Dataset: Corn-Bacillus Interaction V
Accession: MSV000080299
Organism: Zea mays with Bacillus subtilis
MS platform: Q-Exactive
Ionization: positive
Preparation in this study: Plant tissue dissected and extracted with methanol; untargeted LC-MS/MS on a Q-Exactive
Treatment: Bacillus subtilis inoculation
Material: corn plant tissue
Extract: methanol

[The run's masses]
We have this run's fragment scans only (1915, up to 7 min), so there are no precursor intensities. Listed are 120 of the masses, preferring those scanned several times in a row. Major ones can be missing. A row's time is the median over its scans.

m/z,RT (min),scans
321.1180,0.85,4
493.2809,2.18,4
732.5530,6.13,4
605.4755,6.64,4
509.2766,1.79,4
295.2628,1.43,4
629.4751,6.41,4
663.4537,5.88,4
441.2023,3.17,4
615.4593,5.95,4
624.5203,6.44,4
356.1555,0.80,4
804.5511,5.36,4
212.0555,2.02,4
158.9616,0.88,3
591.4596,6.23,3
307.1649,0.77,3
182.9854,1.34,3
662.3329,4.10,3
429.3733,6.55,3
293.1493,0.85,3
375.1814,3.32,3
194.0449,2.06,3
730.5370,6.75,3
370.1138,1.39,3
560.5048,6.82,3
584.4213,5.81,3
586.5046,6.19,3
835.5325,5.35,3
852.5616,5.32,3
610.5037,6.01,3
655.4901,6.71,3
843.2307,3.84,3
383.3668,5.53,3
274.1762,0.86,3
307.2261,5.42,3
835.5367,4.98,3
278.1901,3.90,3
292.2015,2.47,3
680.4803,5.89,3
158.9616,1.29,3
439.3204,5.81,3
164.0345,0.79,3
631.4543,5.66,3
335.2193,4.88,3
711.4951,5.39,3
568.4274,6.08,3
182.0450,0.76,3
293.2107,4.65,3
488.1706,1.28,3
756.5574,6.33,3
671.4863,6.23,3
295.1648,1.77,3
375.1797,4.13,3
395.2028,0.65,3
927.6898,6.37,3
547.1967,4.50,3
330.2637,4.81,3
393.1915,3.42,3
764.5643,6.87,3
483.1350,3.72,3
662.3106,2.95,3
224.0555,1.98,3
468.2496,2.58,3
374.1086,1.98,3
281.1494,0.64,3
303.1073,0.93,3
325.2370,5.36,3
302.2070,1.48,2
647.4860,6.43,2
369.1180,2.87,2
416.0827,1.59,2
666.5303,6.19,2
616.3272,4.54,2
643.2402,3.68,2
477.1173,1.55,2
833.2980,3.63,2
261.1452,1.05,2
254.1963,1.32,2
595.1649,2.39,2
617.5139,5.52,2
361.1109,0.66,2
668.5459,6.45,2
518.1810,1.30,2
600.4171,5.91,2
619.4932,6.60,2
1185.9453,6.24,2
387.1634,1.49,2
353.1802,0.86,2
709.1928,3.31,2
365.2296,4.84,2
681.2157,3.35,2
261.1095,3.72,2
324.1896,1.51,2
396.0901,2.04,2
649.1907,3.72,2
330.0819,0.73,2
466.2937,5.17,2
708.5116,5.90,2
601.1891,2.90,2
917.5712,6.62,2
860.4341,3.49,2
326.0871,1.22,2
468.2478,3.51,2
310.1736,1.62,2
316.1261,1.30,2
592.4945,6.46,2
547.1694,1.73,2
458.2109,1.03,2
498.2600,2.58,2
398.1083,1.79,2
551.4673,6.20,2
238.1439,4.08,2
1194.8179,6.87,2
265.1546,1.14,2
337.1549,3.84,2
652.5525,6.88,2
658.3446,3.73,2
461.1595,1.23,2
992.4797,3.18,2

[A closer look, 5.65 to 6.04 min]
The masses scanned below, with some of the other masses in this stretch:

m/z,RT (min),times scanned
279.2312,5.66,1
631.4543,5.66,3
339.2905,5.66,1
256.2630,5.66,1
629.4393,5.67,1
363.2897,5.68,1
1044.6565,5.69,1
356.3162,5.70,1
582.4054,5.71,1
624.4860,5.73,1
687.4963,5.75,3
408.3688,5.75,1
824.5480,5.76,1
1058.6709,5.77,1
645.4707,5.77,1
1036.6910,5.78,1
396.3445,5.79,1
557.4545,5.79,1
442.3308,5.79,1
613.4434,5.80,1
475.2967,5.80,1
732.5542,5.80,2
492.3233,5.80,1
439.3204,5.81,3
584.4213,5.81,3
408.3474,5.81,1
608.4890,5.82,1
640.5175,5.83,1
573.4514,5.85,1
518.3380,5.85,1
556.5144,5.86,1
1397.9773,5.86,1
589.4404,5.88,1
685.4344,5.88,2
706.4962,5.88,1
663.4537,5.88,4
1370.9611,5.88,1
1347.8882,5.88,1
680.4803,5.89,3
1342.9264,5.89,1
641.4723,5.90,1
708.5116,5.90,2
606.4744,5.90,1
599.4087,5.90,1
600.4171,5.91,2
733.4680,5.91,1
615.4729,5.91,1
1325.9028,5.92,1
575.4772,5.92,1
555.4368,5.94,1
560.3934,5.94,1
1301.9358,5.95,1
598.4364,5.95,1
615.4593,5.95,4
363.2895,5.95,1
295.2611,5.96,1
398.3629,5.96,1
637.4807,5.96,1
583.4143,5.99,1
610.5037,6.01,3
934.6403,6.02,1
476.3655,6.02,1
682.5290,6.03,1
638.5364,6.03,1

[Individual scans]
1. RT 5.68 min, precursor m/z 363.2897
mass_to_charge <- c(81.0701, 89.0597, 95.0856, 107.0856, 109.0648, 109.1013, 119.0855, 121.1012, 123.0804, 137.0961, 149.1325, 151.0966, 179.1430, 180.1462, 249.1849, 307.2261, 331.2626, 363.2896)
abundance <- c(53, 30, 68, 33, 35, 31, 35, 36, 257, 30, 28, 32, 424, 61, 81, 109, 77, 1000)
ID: Composition C23H39O3+; not identified further.
Peak assignments:
m/z 363.2896 precursor
m/z 331.2626 C22H35O2+ (CH4O lost)
m/z 307.2261 C19H31O3+ (C4H8 lost)
m/z 249.1849 C16H25O2+ (C7H14O lost)
m/z 179.1430 C12H19O+ (C11H20O2 lost)
m/z 149.1325 C11H17+
m/z 137.0961 C9H13O+
m/z 123.0804 C8H11O+
m/z 121.1012 C9H13+
m/z 119.0855 C9H11+
m/z 109.1013 C8H13+
m/z 109.0648 C7H9O+
m/z 107.0856 C8H11+
m/z 95.0856 C7H11+
m/z 81.0701 C6H9+

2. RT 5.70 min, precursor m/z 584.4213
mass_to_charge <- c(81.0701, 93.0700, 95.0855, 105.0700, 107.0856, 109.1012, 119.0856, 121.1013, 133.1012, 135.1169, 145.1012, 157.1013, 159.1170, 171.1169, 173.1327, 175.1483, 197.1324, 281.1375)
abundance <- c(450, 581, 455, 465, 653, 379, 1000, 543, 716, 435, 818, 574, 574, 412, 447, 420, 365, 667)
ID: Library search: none. Formula: undetermined. By mass alone: 173.1327 C13H17+, 171.1169 C13H15+, 159.1170 C12H15+, 157.1013 C12H13+, 145.1012 C11H13+, 135.1169 C10H15+, 133.1012 C10H13+, 121.1013 C9H13+, 119.0856 C9H11+, 109.1012 C8H13+, 107.0856 C8H11+, 105.0700 C8H9+, 95.0855 C7H11+, 93.0700 C7H9+, 81.0701 C6H9+.

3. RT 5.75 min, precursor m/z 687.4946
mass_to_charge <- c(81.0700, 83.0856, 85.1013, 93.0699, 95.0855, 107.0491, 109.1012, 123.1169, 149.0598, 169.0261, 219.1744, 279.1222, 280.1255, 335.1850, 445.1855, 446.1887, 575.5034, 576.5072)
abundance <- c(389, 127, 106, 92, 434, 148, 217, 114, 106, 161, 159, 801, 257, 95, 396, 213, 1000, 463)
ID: C38H72O8P+; most likely C38H71O8P as [M+H]+. No structure assigned. A better scan would help confirm this.
Peak assignments:
m/z 575.5034 C37H67O4+ (CH5O4P lost)
m/z 335.1850 C19H27O5+
m/z 279.1222 C15H19O5+
m/z 219.1744 C15H23O+
m/z 169.0261 C4H10O5P+
m/z 149.0598 C9H9O2+
m/z 123.1169 C9H15+
m/z 109.1012 C8H13+
m/z 107.0491 C7H7O+
m/z 95.0855 C7H11+
m/z 93.0699 C7H9+
m/z 85.1013 C6H13+
m/z 83.0856 C6H11+
m/z 81.0700 C6H9+
Possible structures for C38H71O8P [M+H]+ (probability):
CCCCCC=CCC=CCCCCCCCC(=O)OC(COC(=O)CCCCCCCCCCCCCCC)COP(=O)(O)OC: 0.15
CCCCCCCC=CCCCCCCCC(=O)OCC(COP(=O)(O)OC)OC(=O)CCCCCCCC=CCCCCCCC: 0.03
other: 0.82

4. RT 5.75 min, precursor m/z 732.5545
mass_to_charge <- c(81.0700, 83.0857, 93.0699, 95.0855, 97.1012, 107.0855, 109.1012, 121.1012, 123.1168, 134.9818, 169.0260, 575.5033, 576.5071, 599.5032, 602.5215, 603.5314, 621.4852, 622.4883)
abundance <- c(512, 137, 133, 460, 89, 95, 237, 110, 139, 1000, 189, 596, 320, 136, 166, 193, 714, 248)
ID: Tentative composition C40H79NO8P+.
Peak assignments:
m/z 621.4852 C34H70O7P+ (C6H9NO lost)
m/z 603.5314 C39H71O4+
m/z 599.5032 C39H67O4+
m/z 575.5033 C37H67O4+
m/z 169.0260 C4H10O5P+
m/z 123.1168 C9H15+
m/z 121.1012 C9H13+
m/z 109.1012 C8H13+
m/z 107.0855 C8H11+
m/z 97.1012 C7H13+
m/z 95.0855 C7H11+
m/z 93.0699 C7H9+
m/z 83.0857 C6H11+
m/z 81.0700 C6H9+

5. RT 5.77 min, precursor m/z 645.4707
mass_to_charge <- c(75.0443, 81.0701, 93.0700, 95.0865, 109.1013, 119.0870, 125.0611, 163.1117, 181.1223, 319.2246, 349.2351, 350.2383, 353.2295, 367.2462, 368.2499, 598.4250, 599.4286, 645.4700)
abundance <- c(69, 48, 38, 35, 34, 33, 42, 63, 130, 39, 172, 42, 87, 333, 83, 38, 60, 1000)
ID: C37H66NaO7+; most likely C37H66O7 as [M+Na]+. No structure assigned. Likely class: Fatty Acyls.
Peak assignments:
m/z 645.4700 precursor
m/z 599.4286 C35H60NaO6+ (C2H6O lost)
m/z 353.2295 C18H34NaO5+
m/z 319.2246 C18H32NaO3+
m/z 181.1223 C11H17O2+
m/z 163.1117 C11H15O+
m/z 109.1013 C8H13+
m/z 95.0865 C7H11+
m/z 93.0700 C7H9+
m/z 81.0701 C6H9+
m/z 75.0443 C3H7O2+

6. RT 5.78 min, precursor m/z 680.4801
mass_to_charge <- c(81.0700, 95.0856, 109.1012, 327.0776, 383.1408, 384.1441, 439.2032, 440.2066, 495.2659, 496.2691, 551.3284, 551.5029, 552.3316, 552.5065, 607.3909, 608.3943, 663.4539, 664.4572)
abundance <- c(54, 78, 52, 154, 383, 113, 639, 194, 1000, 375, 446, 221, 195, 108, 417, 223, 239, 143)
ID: Composition C42H67NO4P+; not identified further. Likely class: Organic phosphoric acids and derivatives.
Peak assignments:
m/z 664.4572 C42H65O4P+•
m/z 663.4539 C42H64O4P+ (NH3 lost)
m/z 607.3909 C38H56O4P+ (C4H11N lost)
m/z 551.5029 C38H65NO+•
m/z 551.3284 C34H48O4P+ (C8H19N lost)
m/z 495.2659 C30H40O4P+ (C12H27N lost)
m/z 439.2032 C26H32O4P+
m/z 383.1408 C22H24O4P+
m/z 327.0776 C18H16O4P+
m/z 109.1012 C8H13+
m/z 95.0856 C7H11+
m/z 81.0700 C6H9+

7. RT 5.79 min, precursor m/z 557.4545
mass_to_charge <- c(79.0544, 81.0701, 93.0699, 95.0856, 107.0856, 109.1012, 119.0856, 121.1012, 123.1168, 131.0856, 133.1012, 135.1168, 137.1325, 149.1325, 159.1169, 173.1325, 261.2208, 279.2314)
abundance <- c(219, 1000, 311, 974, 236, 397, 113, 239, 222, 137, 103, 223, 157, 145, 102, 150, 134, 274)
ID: Tentative composition C36H61O4+.
Peak assignments:
m/z 279.2314 C18H31O2+
m/z 261.2208 C18H29O+
m/z 173.1325 C13H17+
m/z 159.1169 C12H15+
m/z 149.1325 C11H17+
m/z 137.1325 C10H17+
m/z 135.1168 C10H15+
m/z 133.1012 C10H13+
m/z 131.0856 C10H11+
m/z 123.1168 C9H15+
m/z 121.1012 C9H13+
m/z 119.0856 C9H11+
m/z 109.1012 C8H13+
m/z 107.0856 C8H11+
m/z 95.0856 C7H11+
m/z 93.0699 C7H9+
m/z 81.0701 C6H9+
m/z 79.0544 C6H7+

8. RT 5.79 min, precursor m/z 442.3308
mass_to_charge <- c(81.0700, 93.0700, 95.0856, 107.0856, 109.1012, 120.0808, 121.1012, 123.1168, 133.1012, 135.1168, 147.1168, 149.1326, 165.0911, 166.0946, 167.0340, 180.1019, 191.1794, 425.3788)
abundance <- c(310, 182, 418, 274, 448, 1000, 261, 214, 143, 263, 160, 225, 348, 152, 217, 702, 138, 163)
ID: C28H44NO3+; most likely C28H43NO3 as [M+H]+. No structure assigned.
Peak assignments:
m/z 191.1794 C14H23+
m/z 180.1019 C10H14NO2+
m/z 165.0911 C10H13O2+
m/z 149.1326 C11H17+
m/z 147.1168 C11H15+
m/z 135.1168 C10H15+
m/z 133.1012 C10H13+
m/z 123.1168 C9H15+
m/z 121.1012 C9H13+
m/z 120.0808 C8H10N+
m/z 109.1012 C8H13+
m/z 107.0856 C8H11+
m/z 95.0856 C7H11+
m/z 93.0700 C7H9+
m/z 81.0700 C6H9+

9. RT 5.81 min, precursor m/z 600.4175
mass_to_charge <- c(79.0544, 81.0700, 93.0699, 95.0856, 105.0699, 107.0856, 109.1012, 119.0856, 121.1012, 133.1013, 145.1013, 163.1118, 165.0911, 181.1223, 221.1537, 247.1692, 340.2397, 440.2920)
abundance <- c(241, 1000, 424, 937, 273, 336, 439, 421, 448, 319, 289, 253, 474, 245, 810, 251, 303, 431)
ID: Tentative composition C40H55O4+. The selected precursor is its M+1 isotope peak.

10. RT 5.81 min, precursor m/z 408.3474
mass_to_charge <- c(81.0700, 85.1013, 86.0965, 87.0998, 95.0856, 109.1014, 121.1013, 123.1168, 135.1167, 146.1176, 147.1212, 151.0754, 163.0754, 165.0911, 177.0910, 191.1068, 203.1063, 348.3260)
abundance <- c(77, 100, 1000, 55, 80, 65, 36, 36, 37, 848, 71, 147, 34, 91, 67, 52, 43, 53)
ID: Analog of FA 18:2 amide of leucine; mass difference +14.0157, +CH2. Formula C25H45NO3, [M+H]+. Probably one more CH2 (methylated form or homolog); the site is not known. The link is tentative.
Peak assignments:
m/z 348.3260 C23H42NO+ (C2H4O2 lost)
m/z 146.1176 C7H16NO2+
m/z 135.1167 C10H15+
m/z 123.1168 C9H15+
m/z 121.1013 C9H13+
m/z 109.1014 C8H13+
m/z 95.0856 C7H11+
m/z 86.0965 C5H12N+
m/z 81.0700 C6H9+

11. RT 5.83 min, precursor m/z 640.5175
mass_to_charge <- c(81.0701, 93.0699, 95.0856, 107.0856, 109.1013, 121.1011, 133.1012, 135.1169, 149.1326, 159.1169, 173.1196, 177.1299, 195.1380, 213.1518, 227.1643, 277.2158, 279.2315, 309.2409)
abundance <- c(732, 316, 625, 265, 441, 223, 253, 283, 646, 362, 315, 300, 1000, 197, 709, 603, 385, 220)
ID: Elutes with scan 5, and together they fit one molecule, C37H66O7, as [M+Na]+ there and [M+NH4]+ here. The ion is then C37H70NO7+.
Peak assignments:
m/z 309.2409 C19H33O3+
m/z 279.2315 C18H31O2+
m/z 277.2158 C18H29O2+
m/z 227.1643 C13H23O3+
m/z 213.1518 C15H19N+•
m/z 195.1380 C12H19O2+
m/z 173.1196 C12H15N+•
m/z 159.1169 C12H15+
m/z 149.1326 C11H17+
m/z 135.1169 C10H15+
m/z 133.1012 C10H13+
m/z 121.1011 C9H13+
m/z 109.1013 C8H13+
m/z 107.0856 C8H11+
m/z 95.0856 C7H11+
m/z 93.0699 C7H9+
m/z 81.0701 C6H9+

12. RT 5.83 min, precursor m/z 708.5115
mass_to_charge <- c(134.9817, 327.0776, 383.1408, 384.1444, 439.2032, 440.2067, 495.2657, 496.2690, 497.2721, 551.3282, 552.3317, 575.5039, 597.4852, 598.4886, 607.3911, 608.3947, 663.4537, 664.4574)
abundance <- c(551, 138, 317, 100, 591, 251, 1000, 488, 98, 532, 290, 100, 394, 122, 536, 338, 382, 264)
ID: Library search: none. Formula: undetermined. Precursor loses C2H7N to 663.4537.

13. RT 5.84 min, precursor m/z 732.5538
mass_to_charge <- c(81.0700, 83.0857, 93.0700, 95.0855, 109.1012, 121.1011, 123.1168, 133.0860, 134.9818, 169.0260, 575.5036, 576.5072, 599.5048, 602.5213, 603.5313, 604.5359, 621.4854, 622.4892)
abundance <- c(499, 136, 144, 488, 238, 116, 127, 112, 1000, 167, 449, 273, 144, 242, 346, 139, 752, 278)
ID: Tentative composition C40H79NO8P+.
Peak assignments:
m/z 621.4854 C34H70O7P+ (C6H9NO lost)
m/z 603.5313 C39H71O4+
m/z 599.5048 C39H67O4+
m/z 575.5036 C37H67O4+
m/z 169.0260 C4H10O5P+
m/z 123.1168 C9H15+
m/z 121.1011 C9H13+
m/z 109.1012 C8H13+
m/z 95.0855 C7H11+
m/z 93.0700 C7H9+
m/z 83.0857 C6H11+
m/z 81.0700 C6H9+

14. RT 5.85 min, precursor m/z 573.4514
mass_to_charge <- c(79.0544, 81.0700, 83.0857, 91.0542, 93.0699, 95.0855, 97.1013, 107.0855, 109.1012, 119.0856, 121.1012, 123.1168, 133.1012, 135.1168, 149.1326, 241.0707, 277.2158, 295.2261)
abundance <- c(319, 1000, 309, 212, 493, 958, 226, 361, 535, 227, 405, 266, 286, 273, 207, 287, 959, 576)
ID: Tentative composition C36H61O5+.
Peak assignments:
m/z 295.2261 C18H31O3+
m/z 277.2158 C18H29O2+
m/z 149.1326 C11H17+
m/z 135.1168 C10H15+
m/z 133.1012 C10H13+
m/z 123.1168 C9H15+
m/z 121.1012 C9H13+
m/z 119.0856 C9H11+
m/z 109.1012 C8H13+
m/z 107.0855 C8H11+
m/z 97.1013 C7H13+
m/z 95.0855 C7H11+
m/z 93.0699 C7H9+
m/z 91.0542 C7H7+
m/z 83.0857 C6H11+
m/z 81.0700 C6H9+
m/z 79.0544 C6H7+

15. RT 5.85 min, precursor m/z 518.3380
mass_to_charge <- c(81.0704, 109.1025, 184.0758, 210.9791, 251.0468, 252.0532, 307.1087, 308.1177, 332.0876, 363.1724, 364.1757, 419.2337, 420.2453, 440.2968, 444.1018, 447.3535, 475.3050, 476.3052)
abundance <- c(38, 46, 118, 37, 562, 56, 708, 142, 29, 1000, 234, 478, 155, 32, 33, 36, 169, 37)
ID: Tentative composition C30H49NO4P+.
Peak assignments:
m/z 419.2337 C24H36O4P+ (C6H13N lost)
m/z 363.1724 C20H28O4P+ (C10H21N lost)
m/z 308.1177 C16H21O4P+•
m/z 307.1087 C16H20O4P+
m/z 251.0468 C12H12O4P+
m/z 184.0758 C12H10NO+
Possible structures for C30H45O4P [M+NH4]+ (probability):
C=COP(=O)(Oc1ccc(C(C)(C)C)cc1C(C)(C)C)Oc1ccc(C(C)(C)C)cc1C(C)(C)C (in silico): 0.18
other: 0.82

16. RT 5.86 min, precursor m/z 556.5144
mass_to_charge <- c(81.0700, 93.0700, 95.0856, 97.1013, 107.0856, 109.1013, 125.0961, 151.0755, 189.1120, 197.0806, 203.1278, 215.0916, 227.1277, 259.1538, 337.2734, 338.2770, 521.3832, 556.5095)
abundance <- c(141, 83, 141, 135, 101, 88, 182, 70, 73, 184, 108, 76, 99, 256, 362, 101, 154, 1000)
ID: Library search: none. Formula: undetermined. By mass alone: 109.1013 C8H13+, 107.0856 C8H11+, 97.1013 C7H13+, 95.0856 C7H11+, 93.0700 C7H9+, 81.0700 C6H9+.

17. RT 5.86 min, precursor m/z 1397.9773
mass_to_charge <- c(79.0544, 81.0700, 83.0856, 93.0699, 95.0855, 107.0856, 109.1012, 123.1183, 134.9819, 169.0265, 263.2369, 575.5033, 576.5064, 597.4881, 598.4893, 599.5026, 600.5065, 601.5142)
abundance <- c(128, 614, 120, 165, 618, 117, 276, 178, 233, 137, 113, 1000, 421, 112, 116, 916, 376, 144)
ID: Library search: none. Formula: undetermined. By mass alone: 109.1012 C8H13+, 107.0856 C8H11+, 95.0855 C7H11+, 93.0699 C7H9+, 83.0856 C6H11+, 81.0700 C6H9+, 79.0544 C6H7+.

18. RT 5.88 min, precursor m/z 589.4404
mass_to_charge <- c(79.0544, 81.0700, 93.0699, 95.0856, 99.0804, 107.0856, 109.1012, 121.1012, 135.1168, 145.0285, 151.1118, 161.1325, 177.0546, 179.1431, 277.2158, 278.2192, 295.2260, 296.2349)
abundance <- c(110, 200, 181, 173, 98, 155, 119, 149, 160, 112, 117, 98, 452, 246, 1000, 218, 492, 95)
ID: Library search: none. Formula: undetermined. By mass alone: 161.1325 C12H17+, 135.1168 C10H15+, 121.1012 C9H13+, 109.1012 C8H13+, 107.0856 C8H11+, 95.0856 C7H11+, 93.0699 C7H9+, 81.0700 C6H9+, 79.0544 C6H7+.

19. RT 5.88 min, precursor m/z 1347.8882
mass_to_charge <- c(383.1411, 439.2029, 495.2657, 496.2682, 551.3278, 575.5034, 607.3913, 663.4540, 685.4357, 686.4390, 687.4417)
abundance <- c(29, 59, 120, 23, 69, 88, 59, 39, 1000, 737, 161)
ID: Tentative composition C84H126NaO8P2+. This ion alone may not settle the call. Much of the strong signal is not assigned to this ion.

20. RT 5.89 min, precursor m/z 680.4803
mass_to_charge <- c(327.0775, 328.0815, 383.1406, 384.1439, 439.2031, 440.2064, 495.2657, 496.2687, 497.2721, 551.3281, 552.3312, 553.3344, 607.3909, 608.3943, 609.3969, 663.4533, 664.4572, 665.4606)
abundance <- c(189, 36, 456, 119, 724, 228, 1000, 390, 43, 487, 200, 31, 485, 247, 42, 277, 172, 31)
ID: Likely Tris(2,4-di-tert-butylphenyl)phosphate, CC(C)(C)c1ccc(OP(=O)(Oc2ccc(C(C)(C)C)cc2C(C)(C)C)Oc2ccc(C(C)(C)C)cc2C(C)(C)C)c(C(C)(C)C)c1 (C42H63O4P, [M+NH4]+). Likely class: Organic phosphoric acids and derivatives.
Peak assignments:
m/z 664.4572 C42H65O4P+•
m/z 663.4533 C42H64O4P+ (NH3 lost)
m/z 607.3909 C38H56O4P+ (C4H11N lost)
m/z 551.3281 C34H48O4P+ (C8H19N lost)
m/z 495.2657 C30H40O4P+ (C12H27N lost)
m/z 439.2031 C26H32O4P+
m/z 383.1406 C22H24O4P+
m/z 327.0775 C18H16O4P+
Possible structures for C42H63O4P [M+NH4]+ (probability):
Tris(2,4-di-tert-butylphenyl)phosphate, CC(C)(C)c1ccc(OP(=O)(Oc2ccc(C(C)(C)C)cc2C(C)(C)C)Oc2ccc(C(C)(C)C)cc2C(C)(C)C)c(C(C)(C)C)c1: 0.86
other: 0.14

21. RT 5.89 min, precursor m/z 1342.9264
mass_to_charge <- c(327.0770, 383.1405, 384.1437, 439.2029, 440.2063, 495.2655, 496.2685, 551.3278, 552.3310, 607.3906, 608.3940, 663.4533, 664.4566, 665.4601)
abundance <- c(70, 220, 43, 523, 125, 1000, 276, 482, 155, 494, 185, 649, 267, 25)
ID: Appears at about the same time as scan 20, and the two masses fit one molecule, C42H63O4P, as [M+NH4]+ there and [2M+NH4]+ here. So this ion is probably C84H130NO8P2+.

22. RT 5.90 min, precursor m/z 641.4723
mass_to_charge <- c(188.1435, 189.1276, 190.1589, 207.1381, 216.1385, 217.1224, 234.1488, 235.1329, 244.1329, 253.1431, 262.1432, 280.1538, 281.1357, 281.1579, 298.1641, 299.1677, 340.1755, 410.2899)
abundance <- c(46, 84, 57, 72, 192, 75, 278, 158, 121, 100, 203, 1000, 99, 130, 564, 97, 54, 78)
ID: Tentative composition C35H65N2O8+.
Peak assignments:
m/z 410.2899 C23H40NO5+
m/z 340.1755 C17H26NO6+
m/z 298.1641 C15H24NO5+
m/z 281.1357 C10H21N2O7+
m/z 280.1538 C15H22NO4+
m/z 262.1432 C15H20NO3+
m/z 253.1431 C14H21O4+
m/z 244.1329 C15H18NO2+
m/z 235.1329 C14H19O3+
m/z 234.1488 C14H20NO2+
m/z 217.1224 C14H17O2+
m/z 216.1385 C14H18NO+
m/z 207.1381 C13H19O2+
m/z 190.1589 C13H20N+
m/z 189.1276 C13H17O+
m/z 188.1435 C13H18N+

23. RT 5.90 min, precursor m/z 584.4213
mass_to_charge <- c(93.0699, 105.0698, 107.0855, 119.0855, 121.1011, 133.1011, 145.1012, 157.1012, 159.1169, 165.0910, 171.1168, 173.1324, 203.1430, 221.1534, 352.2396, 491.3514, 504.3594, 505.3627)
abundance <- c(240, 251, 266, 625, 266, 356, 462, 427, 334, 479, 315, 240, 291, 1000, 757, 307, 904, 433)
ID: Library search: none. Formula: undetermined. By mass alone: 173.1324 C13H17+, 171.1168 C13H15+, 159.1169 C12H15+, 157.1012 C12H13+, 145.1012 C11H13+, 133.1011 C10H13+, 121.1011 C9H13+, 119.0855 C9H11+, 107.0855 C8H11+, 105.0698 C8H9+, 93.0699 C7H9+.

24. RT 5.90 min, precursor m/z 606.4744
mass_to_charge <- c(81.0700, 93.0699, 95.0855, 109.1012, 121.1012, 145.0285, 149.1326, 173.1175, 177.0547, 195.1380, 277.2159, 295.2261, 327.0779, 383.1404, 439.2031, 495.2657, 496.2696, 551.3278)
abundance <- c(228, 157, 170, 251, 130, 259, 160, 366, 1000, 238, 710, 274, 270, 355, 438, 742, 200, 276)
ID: C36H64NO6+; most likely C36H60O6 as [M+NH4]+. No structure assigned.
Peak assignments:
m/z 295.2261 C18H31O3+
m/z 277.2159 C18H29O2+
m/z 195.1380 C12H19O2+
m/z 177.0547 C10H9O3+
m/z 173.1175 C9H17O3+
m/z 149.1326 C11H17+
m/z 145.0285 C9H5O2+
m/z 121.1012 C9H13+
m/z 109.1012 C8H13+
m/z 95.0855 C7H11+
m/z 93.0699 C7H9+
m/z 81.0700 C6H9+
Possible structures for C36H60O6 [M+NH4]+ (probability):
COc1cc(C=CC(=O)OCCCCCCCCCCCCCCCCCCCCCCCCCC(=O)O)ccc1O (in silico): 0.09
CCOC(=O)CCCCCCCCCCCCCCCCCCCCCCCOC(=O)C=Cc1ccc(O)c(OC)c1: 0.09
other: 0.82

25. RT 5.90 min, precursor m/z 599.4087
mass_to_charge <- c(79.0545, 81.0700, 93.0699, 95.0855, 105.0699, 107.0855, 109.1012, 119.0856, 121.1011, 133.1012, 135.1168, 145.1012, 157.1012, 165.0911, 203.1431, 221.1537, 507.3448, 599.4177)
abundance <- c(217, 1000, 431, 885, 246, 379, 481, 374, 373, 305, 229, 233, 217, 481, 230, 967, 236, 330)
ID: Tentative composition C40H55O4+.
Peak assignments:
m/z 507.3448 C33H47O4+ (C7H8 lost)
m/z 221.1537 C14H21O2+
m/z 203.1431 C14H19O+
m/z 165.0911 C10H13O2+
m/z 157.1012 C12H13+
m/z 145.1012 C11H13+
m/z 135.1168 C10H15+
m/z 133.1012 C10H13+
m/z 121.1011 C9H13+
m/z 119.0856 C9H11+
m/z 109.1012 C8H13+
m/z 107.0855 C8H11+
m/z 105.0699 C8H9+
m/z 95.0855 C7H11+
m/z 93.0699 C7H9+
m/z 81.0700 C6H9+
m/z 79.0545 C6H7+

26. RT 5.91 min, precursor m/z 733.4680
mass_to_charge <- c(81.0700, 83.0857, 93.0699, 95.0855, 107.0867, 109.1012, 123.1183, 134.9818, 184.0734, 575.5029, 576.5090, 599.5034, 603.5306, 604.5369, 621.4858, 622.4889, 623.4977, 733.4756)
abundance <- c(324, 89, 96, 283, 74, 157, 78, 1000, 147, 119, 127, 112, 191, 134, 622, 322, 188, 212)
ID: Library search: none. Formula: undetermined. By mass alone: 109.1012 C8H13+, 107.0867 C8H11+, 95.0855 C7H11+, 93.0699 C7H9+, 83.0857 C6H11+, 81.0700 C6H9+.

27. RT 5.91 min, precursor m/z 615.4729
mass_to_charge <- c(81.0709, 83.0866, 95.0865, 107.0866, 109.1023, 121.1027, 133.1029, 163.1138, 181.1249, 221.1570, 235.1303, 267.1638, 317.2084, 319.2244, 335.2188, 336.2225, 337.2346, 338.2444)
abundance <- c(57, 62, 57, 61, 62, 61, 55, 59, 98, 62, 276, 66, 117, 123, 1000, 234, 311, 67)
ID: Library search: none. Formula: undetermined. By mass alone: 109.1023 C8H13+, 107.0866 C8H11+, 95.0865 C7H11+, 83.0866 C6H11+, 81.0709 C6H9+.

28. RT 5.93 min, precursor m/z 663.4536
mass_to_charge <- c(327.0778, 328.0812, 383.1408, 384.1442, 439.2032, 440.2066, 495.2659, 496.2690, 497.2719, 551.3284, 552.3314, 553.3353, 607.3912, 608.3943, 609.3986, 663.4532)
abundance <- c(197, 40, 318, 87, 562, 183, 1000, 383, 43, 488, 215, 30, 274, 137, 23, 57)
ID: Comes out with scan 20, and the two masses fit one molecule, C42H63O4P, as [M+NH4]+ there and [M+H]+ here. Putatively Tris(2,4-di-tert-butylphenyl)phosphate (C42H63O4P, [M+H]+): CC(C)(C)c1ccc(OP(=O)(Oc2ccc(C(C)(C)C)cc2C(C)(C)C)Oc2ccc(C(C)(C)C)cc2C(C)(C)C)c(C(C)(C)C)c1. (Organic acids and derivatives > Organic phosphoric acids and derivatives).
Peak assignments:
m/z 663.4532 precursor
m/z 607.3912 C38H56O4P+ (C4H8 lost)
m/z 551.3284 C34H48O4P+ (C8H16 lost)
m/z 495.2659 C30H40O4P+ (C12H24 lost)
m/z 439.2032 C26H32O4P+
m/z 383.1408 C22H24O4P+
m/z 327.0778 C18H16O4P+

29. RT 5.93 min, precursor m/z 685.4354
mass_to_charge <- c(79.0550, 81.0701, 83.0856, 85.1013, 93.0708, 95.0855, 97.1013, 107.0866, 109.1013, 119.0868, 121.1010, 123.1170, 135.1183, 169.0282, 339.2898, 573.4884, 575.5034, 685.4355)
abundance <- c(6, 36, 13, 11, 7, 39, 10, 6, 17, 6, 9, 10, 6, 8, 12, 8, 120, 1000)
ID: Elutes with scan 20, and the two masses fit one molecule, C42H63O4P, as [M+NH4]+ there and [M+Na]+ here. The ion is then C42H63NaO4P+.

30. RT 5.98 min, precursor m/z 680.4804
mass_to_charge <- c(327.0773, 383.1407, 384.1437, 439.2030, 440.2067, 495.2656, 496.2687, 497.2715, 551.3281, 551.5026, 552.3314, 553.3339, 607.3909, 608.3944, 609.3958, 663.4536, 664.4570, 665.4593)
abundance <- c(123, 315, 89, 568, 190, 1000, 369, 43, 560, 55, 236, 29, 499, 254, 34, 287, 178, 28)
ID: Likely Tris(2,4-di-tert-butylphenyl)phosphate, CC(C)(C)c1ccc(OP(=O)(Oc2ccc(C(C)(C)C)cc2C(C)(C)C)Oc2ccc(C(C)(C)C)cc2C(C)(C)C)c(C(C)(C)C)c1 (C42H63O4P, [M+NH4]+).
Peak assignments:
m/z 664.4570 C42H65O4P+•
m/z 663.4536 C42H64O4P+ (NH3 lost)
m/z 607.3909 C38H56O4P+ (C4H11N lost)
m/z 551.3281 C34H48O4P+ (C8H19N lost)
m/z 495.2656 C30H40O4P+ (C12H27N lost)
m/z 439.2030 C26H32O4P+
m/z 383.1407 C22H24O4P+
m/z 327.0773 C18H16O4P+
Possible structures for C42H63O4P [M+NH4]+ (probability):
Tris(2,4-di-tert-butylphenyl)phosphate, CC(C)(C)c1ccc(OP(=O)(Oc2ccc(C(C)(C)C)cc2C(C)(C)C)Oc2ccc(C(C)(C)C)cc2C(C)(C)C)c(C(C)(C)C)c1: 0.85
other: 0.15

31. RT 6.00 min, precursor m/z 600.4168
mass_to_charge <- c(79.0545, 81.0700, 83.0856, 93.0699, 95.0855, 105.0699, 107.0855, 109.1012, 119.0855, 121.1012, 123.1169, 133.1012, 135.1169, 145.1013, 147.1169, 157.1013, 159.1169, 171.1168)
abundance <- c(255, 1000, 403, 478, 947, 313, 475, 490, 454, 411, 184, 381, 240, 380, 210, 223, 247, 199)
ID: Tentative composition C40H55O4+. The selected precursor is its M+1 isotope peak.

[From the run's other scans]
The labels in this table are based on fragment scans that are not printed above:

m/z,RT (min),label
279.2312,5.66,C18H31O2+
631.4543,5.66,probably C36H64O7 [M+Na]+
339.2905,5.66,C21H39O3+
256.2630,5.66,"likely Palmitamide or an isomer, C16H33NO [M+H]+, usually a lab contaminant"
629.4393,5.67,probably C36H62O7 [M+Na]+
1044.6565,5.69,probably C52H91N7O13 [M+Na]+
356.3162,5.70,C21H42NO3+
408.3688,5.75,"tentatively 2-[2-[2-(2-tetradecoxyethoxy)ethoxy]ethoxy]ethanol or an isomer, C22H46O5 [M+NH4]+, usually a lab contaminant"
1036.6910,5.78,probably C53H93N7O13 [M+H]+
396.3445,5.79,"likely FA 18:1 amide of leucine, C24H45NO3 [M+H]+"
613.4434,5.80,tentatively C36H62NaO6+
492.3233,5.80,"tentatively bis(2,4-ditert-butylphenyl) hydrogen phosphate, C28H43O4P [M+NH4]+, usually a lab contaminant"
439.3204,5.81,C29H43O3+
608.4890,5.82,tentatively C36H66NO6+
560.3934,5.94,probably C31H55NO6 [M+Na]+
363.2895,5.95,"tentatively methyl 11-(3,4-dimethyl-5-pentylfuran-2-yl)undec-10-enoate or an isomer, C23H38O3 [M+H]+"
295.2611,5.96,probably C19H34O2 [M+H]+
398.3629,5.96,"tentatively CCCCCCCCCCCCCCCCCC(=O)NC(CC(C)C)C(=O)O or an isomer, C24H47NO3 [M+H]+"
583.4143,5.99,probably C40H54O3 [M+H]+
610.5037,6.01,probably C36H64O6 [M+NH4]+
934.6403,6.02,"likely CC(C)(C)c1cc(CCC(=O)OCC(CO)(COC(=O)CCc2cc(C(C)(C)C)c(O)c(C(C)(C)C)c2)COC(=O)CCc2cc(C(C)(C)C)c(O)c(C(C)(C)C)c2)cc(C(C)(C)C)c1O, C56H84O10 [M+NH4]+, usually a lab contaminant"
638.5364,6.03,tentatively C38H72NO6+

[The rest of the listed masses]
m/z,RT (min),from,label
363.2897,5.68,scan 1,C23H39O3+
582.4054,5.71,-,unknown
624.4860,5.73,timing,probably [M+NH4]+ of the molecule that gives 629.4393 (C36H62O7)
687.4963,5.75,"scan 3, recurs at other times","probably C38H71O8P [M+H]+ (perhaps background, or a peak's tail)"
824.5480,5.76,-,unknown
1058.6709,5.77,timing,probably [M+Na]+ of the molecule that gives 1036.6910 (C53H93N7O13)
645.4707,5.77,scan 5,probably C37H66O7 [M+Na]+
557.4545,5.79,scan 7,tentatively C36H61O4+
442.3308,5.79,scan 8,probably C28H43NO3 [M+H]+
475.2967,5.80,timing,"probably [M+H]+ of the molecule that gives 492.3233 (C28H43O4P), usually a lab contaminant"
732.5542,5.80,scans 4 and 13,tentatively C40H79NO8P+
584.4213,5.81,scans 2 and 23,unknown
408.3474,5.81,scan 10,probably C25H45NO3 [M+H]+
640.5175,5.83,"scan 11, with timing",probably [M+NH4]+ of the molecule that gives 645.4707 (C37H66O7)
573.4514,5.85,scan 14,tentatively C36H61O5+
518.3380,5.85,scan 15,tentatively C30H49NO4P+
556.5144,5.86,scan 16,unknown
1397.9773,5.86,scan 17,unknown
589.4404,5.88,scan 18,unknown
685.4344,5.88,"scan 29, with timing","probably [M+Na]+ of the molecule that gives 663.4537 (putatively Tris(2,4-di-tert-butylphenyl)phosphate), usually a lab contaminant"
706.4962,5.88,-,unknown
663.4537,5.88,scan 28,"putatively Tris(2,4-di-tert-butylphenyl)phosphate, C42H63O4P [M+H]+, usually a lab contaminant"
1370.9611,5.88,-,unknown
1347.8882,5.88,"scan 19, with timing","probably [2M+Na]+ of the molecule that gives 663.4537 (putatively Tris(2,4-di-tert-butylphenyl)phosphate), usually a lab contaminant"
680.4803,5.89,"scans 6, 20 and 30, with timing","probably [M+NH4]+ of the molecule that gives 663.4537 (putatively Tris(2,4-di-tert-butylphenyl)phosphate), usually a lab contaminant"
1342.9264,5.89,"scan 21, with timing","probably [2M+NH4]+ of the molecule that gives 663.4537 (putatively Tris(2,4-di-tert-butylphenyl)phosphate), usually a lab contaminant"
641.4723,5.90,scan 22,tentatively C35H65N2O8+
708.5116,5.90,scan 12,unknown
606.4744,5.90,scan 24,probably C36H60O6 [M+NH4]+
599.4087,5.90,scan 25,tentatively C40H55O4+
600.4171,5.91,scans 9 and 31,perhaps an isotope peak of C40H55O4+
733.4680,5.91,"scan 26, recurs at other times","unknown (perhaps background, or a peak's tail)"
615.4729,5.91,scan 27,unknown
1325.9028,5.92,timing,"probably [2M+H]+ of the molecule that gives 663.4537 (putatively Tris(2,4-di-tert-butylphenyl)phosphate), usually a lab contaminant"
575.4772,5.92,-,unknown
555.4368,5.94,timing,probably [M+NH4]+ of the molecule that gives 560.3934 (C31H55NO6)
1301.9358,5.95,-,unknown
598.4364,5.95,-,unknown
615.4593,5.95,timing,probably [M+Na]+ of the molecule that gives 610.5037 (C36H64O6)
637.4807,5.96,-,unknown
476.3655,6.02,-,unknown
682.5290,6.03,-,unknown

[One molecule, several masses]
- At 5.67 min, 2 masses probably come from one molecule, C36H62O7: 629.4393 [M+Na]+ and 624.4860 [M+NH4]+.
- At 5.77 min, 2 masses probably come from one molecule, C37H66O7: 645.4707 [M+Na]+ and 640.5175 [M+NH4]+.
- At 5.78 min, 2 masses probably come from one molecule, C53H93N7O13: 1036.6910 [M+H]+ and 1058.6709 [M+Na]+.
- At 5.80 min, 2 masses probably come from one molecule, tentatively bis(2,4-ditert-butylphenyl) hydrogen phosphate (C28H43O4P), usually a lab contaminant: 492.3233 [M+NH4]+ and 475.2967 [M+H]+.
- At 5.88 min, 6 masses probably come from one molecule, putatively Tris(2,4-di-tert-butylphenyl)phosphate (C42H63O4P), usually a lab contaminant: 663.4537 [M+H]+, 685.4344 [M+Na]+, 680.4803 [M+NH4]+, 1325.9028 [2M+H]+, 1347.8882 [2M+Na]+ and 1342.9264 [2M+NH4]+.
- At 5.94 min, 2 masses probably come from one molecule, C31H55NO6: 560.3934 [M+Na]+ and 555.4368 [M+NH4]+.
- At 6.01 min, 2 masses probably come from one molecule, C36H64O6: 610.5037 [M+NH4]+ and 615.4593 [M+Na]+.